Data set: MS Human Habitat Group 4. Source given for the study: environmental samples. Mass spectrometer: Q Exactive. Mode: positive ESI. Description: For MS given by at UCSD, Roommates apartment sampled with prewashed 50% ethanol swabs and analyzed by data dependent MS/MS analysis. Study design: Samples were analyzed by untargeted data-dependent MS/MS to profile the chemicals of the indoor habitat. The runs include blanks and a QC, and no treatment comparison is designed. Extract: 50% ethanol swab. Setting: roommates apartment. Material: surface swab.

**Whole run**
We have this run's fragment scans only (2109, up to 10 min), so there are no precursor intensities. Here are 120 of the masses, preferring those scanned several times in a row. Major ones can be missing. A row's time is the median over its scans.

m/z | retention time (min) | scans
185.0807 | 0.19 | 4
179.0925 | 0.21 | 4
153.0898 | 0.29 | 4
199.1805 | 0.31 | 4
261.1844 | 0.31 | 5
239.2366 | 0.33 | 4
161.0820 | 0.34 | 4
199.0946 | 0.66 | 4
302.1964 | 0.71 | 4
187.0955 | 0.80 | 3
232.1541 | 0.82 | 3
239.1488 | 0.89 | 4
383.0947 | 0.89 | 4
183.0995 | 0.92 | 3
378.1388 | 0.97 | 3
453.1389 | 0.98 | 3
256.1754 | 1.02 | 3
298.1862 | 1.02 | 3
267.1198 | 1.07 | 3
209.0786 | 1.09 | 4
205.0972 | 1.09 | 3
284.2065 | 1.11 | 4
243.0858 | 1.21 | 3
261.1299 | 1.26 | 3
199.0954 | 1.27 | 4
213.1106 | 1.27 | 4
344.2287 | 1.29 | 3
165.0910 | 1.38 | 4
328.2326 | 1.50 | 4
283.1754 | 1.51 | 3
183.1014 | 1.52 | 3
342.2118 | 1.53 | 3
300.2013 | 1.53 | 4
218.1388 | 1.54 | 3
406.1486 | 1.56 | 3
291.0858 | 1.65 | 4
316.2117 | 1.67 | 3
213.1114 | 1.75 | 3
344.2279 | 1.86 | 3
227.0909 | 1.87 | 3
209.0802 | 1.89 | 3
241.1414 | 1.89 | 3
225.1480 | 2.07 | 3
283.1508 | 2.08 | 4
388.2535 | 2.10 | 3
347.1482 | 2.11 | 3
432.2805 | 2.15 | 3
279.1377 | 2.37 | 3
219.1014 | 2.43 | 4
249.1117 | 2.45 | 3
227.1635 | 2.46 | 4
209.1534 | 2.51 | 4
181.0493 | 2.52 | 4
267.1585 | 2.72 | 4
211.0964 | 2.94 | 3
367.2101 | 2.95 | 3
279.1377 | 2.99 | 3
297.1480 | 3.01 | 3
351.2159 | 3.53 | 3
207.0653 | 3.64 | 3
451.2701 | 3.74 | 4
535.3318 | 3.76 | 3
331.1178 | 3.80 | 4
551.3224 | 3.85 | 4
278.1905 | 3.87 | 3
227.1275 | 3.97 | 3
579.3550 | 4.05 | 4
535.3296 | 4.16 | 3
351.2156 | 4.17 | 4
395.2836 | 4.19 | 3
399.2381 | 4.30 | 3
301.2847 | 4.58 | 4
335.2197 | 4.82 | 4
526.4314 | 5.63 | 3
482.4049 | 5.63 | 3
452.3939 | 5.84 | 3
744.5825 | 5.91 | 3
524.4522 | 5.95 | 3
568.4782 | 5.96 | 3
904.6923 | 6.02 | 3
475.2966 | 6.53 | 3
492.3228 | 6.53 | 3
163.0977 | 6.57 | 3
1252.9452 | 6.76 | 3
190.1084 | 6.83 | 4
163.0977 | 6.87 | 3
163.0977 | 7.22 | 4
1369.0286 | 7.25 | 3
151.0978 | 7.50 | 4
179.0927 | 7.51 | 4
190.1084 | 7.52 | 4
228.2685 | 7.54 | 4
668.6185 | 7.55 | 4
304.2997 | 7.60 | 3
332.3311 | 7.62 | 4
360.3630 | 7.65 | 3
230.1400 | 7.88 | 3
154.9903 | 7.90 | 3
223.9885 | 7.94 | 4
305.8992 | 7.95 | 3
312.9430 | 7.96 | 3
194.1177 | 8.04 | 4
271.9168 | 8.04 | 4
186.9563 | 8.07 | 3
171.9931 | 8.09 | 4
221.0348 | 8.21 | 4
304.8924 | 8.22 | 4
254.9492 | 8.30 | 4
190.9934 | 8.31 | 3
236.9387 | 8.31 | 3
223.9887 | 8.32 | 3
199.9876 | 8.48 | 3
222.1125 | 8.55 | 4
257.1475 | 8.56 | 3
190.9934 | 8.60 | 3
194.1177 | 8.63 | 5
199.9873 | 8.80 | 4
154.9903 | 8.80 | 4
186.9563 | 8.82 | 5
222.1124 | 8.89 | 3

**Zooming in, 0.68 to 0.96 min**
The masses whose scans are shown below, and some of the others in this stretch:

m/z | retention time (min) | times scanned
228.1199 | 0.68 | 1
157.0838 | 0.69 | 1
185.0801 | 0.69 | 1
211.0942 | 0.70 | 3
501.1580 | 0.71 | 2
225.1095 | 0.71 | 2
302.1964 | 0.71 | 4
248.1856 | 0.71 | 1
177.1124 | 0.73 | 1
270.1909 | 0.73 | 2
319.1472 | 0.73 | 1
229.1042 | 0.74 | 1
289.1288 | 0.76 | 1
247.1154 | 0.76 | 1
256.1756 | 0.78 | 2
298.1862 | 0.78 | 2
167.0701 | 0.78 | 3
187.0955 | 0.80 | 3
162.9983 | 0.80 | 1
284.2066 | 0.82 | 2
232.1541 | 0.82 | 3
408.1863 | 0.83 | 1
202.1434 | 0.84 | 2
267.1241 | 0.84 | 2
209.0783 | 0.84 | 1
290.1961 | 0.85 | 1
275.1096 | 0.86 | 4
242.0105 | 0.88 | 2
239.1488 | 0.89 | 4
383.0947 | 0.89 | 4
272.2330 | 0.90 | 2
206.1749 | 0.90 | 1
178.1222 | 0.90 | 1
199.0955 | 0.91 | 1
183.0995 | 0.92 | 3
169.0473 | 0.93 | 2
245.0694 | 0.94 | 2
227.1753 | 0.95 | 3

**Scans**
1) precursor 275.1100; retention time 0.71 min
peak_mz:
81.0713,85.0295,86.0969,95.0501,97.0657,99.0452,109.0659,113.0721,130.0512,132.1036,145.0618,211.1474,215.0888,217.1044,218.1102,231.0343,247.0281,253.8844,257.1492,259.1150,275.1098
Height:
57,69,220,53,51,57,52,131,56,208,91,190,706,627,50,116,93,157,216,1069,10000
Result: Losses from the precursor: C2H4O2 to 215.0888. Fragments with one fitting formula: 86.0969 C5H12N+. Often a marker: 86.0969 (leucine or isoleucine immonium); isomers are possible.

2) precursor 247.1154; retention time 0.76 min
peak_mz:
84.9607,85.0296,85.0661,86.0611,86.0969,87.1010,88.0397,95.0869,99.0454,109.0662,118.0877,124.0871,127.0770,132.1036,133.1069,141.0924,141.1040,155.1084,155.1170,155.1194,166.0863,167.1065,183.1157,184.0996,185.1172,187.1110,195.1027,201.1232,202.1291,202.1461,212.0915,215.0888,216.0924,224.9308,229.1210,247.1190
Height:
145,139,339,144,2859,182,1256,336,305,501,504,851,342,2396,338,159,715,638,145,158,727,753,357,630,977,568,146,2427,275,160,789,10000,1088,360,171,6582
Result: Losses from the precursor: CH4O to 215.0888. Fragments with one fitting formula: 124.0871 C6H10N3+, 88.0397 C3H6NO2+, 86.0969 C5H12N+. Often a marker: 86.0969 (leucine or isoleucine immonium); isomers are possible.

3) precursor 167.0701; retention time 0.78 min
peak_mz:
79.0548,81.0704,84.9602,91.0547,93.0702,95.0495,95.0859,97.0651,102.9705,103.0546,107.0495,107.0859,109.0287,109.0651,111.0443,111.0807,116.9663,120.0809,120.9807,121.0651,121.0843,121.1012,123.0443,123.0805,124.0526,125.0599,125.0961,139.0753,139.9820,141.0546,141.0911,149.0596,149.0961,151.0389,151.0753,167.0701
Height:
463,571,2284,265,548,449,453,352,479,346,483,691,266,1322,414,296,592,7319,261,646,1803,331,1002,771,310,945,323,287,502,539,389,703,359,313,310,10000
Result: Losses from the precursor: C2H2O to 125.0599, CO2 to 123.0805. Fragments with one fitting formula: 141.0546 C7H9O3+, 125.0599 C7H9O2+, 123.0805 C8H11O+, 123.0443 C7H7O2+, 121.0651 C8H9O+, 111.0443 C6H7O2+, 109.0651 C7H9O+, 107.0859 C8H11+, 107.0495 C7H7O+, 95.0859 C7H11+, 95.0495 C6H7O+, 93.0702 C7H9+, 81.0704 C6H9+, 79.0548 C6H7+.

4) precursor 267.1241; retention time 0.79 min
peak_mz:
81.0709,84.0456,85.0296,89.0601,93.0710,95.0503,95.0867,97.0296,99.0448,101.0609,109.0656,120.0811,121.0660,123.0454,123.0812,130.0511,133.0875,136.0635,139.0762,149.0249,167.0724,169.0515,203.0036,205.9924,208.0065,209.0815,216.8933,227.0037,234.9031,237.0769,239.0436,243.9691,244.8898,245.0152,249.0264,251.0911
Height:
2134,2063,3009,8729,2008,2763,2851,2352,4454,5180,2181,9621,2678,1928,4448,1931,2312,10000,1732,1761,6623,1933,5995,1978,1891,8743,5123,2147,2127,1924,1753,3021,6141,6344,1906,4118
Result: Losses from the precursor: C6H10O4 to 121.0660. Fragments with one fitting formula: 123.0812 C8H11O+, 120.0811 C8H10N+, 99.0448 C5H7O2+, 89.0601 C4H9O2+. Often a marker: 120.0811 (phenylalanine immonium), 89.0601 (polyethylene glycol unit); isomers are possible.

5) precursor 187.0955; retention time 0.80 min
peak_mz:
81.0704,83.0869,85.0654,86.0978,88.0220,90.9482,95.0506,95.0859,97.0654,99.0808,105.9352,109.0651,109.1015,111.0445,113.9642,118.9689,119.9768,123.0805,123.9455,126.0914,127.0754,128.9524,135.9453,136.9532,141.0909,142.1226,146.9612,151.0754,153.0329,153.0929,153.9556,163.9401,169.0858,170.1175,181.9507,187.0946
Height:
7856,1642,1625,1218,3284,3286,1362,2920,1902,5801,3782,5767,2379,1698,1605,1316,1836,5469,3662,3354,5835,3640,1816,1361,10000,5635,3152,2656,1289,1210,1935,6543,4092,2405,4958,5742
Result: Losses from the precursor: H2O to 169.0858, CH2O2 to 141.0909, C2H4O2 to 127.0754, CH2O2 + H2O to 123.0805. Fragments with one fitting formula: 141.0909 C8H13O2+, 127.0754 C7H11O2+, 126.0914 C7H12NO+, 123.0805 C8H11O+, 111.0445 C6H7O2+, 109.1015 C8H13+, 109.0651 C7H9O+, 99.0808 C6H11O+, 97.0654 C6H9O+, 95.0859 C7H11+, 85.0654 C5H9O+, 81.0704 C6H9+.

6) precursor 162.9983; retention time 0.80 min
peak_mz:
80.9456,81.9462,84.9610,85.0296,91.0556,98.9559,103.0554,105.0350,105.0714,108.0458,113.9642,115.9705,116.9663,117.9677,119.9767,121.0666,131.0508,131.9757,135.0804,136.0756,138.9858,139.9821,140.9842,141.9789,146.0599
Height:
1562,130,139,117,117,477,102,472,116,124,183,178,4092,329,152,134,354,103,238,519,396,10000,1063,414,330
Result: Likely inorganic or metal-containing ion.

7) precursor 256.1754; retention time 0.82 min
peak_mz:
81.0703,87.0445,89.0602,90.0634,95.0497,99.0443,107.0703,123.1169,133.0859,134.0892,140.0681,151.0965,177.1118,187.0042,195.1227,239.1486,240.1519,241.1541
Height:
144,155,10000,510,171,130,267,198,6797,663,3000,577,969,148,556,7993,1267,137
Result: [M+NH4]+ of C10H22O6, probably pentaethylene glycol, OCCOCCOCCOCCOCCO. Class: Organooxygen compounds.
Fragment ions: 89.0602 C4H9O2+; 151.0965 C6H15O4+; 177.1118 C8H17O4+; 195.1227 C8H19O5+ (C2H7NO lost); 239.1486 C10H23O6+ (NH3 lost)
Structure candidates for C10H22O6 [M+NH4]+, most likely first: 0.90 pentaethylene glycol, OCCOCCOCCOCCOCCO; 0.10 something else

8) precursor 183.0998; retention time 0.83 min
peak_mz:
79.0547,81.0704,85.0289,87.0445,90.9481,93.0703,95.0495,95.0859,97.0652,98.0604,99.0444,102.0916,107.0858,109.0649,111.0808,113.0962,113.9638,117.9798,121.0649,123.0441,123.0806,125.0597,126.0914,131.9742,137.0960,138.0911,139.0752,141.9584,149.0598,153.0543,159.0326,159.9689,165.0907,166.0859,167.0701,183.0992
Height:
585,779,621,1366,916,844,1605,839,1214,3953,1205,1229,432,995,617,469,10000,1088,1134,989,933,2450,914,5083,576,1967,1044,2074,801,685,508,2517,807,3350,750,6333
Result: Composition C6H11N6O+; not identified further. Much of the strong signal is not assigned to this ion.

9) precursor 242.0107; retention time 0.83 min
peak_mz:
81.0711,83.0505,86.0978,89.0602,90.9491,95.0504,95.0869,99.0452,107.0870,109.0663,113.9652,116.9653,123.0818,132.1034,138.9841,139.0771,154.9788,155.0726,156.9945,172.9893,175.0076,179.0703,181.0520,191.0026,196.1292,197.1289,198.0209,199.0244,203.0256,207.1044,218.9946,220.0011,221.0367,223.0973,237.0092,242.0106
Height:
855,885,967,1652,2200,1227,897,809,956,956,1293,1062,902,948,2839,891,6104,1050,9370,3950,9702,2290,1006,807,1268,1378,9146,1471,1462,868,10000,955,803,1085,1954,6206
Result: Likely iron adduct ion: FeC8H12NO4+.

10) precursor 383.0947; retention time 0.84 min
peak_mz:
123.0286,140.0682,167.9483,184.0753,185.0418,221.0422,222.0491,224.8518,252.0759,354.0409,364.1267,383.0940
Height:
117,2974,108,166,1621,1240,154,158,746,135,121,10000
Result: Composition C15H20NaO10+; not identified further.
Fragment ions: 185.0418 C6H10NaO5+; 221.0422 C9H10NaO5+; 383.0940 precursor

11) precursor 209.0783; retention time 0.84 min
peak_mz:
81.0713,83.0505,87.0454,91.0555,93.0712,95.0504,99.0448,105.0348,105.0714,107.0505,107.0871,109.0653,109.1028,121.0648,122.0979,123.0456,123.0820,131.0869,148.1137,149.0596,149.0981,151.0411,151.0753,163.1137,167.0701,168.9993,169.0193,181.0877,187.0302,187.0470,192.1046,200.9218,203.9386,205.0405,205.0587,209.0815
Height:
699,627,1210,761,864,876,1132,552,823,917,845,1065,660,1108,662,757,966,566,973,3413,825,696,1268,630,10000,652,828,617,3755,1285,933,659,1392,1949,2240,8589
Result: Fragments with one fitting formula: 109.0653 C7H9O+, 99.0448 C5H7O2+.

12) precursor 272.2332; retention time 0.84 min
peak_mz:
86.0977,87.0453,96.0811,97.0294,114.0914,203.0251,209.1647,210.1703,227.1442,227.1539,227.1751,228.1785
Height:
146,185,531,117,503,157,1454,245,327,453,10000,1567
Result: Candidate ion formulas, none certain: C14H30N3O2+, score 0.51. If right, neutral C14H29N3O2, [M+H]+. Under C14H30N3O2+: assigned product ions: 227.1751 C12H23N2O2+, 209.1647 C12H21N2O+, 114.0914 C6H12NO+, 96.0811 C6H10N+. Losses from the precursor: C2H7N to 227.1751.

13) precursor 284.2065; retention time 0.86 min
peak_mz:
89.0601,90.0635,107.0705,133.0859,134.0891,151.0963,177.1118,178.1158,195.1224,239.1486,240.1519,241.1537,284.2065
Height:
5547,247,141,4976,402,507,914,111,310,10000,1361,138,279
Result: [M+NH4]+ of C12H26O6; best candidate, uncertain: 3,6,9,12,15-Pentaoxaheptadecan-1-ol, CCOCCOCCOCCOCCOCCO. Class: Organooxygen compounds.
Fragment ions: 89.0601 C4H9O2+; 151.0963 C6H15O4+; 239.1486 C10H23O6+ (C2H7N lost); 284.2065 precursor
Structure candidates for C12H26O6 [M+NH4]+, most likely first: 0.55 3,6,9,12,15-Pentaoxaheptadecan-1-ol, CCOCCOCCOCCOCCOCCO; 0.45 something else

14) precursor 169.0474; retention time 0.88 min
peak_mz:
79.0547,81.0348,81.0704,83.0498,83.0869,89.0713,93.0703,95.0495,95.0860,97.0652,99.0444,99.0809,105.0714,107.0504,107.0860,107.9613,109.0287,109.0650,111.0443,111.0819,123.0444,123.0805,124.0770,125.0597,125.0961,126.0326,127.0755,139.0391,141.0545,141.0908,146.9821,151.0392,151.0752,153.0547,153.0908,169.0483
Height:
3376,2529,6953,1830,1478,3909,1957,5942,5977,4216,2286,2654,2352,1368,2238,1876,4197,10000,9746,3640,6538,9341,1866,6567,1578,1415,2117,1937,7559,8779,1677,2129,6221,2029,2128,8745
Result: Tentative composition C6H10NaO4+. A better scan would help confirm this.

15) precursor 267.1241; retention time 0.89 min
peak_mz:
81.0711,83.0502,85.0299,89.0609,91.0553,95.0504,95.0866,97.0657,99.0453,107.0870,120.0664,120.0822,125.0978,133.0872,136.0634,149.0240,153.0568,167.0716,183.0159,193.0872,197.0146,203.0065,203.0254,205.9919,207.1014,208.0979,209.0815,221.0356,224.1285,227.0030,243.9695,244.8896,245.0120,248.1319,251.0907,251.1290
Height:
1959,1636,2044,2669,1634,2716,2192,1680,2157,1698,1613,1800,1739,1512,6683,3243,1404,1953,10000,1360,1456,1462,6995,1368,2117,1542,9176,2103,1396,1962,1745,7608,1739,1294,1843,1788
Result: No confident match or formula.

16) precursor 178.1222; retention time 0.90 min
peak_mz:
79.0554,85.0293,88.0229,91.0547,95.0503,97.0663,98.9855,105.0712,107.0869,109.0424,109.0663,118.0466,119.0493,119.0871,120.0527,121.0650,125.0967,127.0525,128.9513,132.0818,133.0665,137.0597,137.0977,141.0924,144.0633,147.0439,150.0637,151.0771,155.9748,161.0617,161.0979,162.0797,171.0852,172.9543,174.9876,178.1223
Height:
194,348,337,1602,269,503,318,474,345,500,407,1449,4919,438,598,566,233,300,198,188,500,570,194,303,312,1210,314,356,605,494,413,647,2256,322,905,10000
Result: Tentative composition C11H16NO+.

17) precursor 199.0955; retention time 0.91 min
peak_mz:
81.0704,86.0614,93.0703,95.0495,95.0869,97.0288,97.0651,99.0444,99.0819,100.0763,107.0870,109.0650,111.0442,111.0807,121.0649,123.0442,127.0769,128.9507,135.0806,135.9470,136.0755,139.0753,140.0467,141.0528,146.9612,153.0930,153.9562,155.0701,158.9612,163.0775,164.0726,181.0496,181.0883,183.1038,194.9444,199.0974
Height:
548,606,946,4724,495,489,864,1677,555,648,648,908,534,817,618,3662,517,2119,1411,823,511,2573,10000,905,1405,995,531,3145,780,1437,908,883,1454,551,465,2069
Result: C10H15O4+; most likely C10H14O4 as [M+H]+. No structure assigned. A better scan would help confirm this.
Fragment ions: 81.0704 C6H9+; 93.0703 C7H9+; 95.0495 C6H7O+; 97.0288 C5H5O2+; 97.0651 C6H9O+; 99.0444 C5H7O2+; 109.0650 C7H9O+ (C3H6O3 lost); 111.0442 C6H7O2+ (C4H8O2 lost); 111.0807 C7H11O+ (C3H4O3 lost); 121.0649 C8H9O+ (C2H6O3 lost); 123.0442 C7H7O2+ (C3H8O2 lost); 135.0806 C9H11O+ (CH2O2 + H2O lost); 139.0753 C8H11O2+ (C2H4O2 lost); 140.0467 C7H8O3+•; 155.0701 C8H11O3+ (C2H4O lost); 199.0974 precursor

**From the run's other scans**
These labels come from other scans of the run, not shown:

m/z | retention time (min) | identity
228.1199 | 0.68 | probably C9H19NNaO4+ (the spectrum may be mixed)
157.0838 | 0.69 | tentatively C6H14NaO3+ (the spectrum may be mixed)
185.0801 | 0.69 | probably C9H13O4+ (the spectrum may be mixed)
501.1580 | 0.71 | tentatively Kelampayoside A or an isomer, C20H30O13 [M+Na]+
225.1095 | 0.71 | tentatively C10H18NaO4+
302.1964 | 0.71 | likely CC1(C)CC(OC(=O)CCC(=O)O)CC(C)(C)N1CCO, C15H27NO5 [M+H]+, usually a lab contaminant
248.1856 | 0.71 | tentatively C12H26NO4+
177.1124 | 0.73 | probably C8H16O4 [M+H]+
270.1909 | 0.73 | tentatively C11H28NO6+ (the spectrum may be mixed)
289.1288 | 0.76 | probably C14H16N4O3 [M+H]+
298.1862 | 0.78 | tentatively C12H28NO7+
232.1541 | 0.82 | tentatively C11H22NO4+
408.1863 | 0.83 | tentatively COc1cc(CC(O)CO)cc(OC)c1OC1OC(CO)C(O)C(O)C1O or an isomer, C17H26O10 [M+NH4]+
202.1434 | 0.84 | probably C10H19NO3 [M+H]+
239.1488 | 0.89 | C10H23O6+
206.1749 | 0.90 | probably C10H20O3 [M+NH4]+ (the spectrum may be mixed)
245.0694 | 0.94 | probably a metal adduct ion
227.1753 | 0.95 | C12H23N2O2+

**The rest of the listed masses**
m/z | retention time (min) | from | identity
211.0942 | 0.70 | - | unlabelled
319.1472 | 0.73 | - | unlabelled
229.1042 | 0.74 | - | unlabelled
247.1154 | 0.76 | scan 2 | unlabelled
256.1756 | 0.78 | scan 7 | likely pentaethylene glycol, C10H22O6 [M+NH4]+, usually a lab contaminant
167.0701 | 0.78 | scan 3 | unlabelled
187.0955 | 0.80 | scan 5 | unlabelled
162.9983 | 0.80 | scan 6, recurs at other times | probably an inorganic or metal-containing ion (perhaps background, or a peak's tail)
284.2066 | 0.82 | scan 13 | tentatively 3,6,9,12,15-Pentaoxaheptadecan-1-ol, C12H26O6 [M+NH4]+, usually a lab contaminant
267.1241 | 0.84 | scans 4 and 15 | unlabelled
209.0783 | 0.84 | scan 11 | unlabelled
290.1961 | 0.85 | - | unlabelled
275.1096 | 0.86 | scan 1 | unlabelled
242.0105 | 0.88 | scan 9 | probably an iron adduct ion
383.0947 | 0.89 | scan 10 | C15H20NaO10+
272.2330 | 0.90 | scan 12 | unlabelled
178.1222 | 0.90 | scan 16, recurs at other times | tentatively C11H16NO+ (perhaps background, or a peak's tail)
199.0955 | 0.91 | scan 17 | probably C10H14O4 [M+H]+
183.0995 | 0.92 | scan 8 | probably C6H11N6O+ (the spectrum may be mixed)
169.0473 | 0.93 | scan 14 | tentatively C6H10NaO4+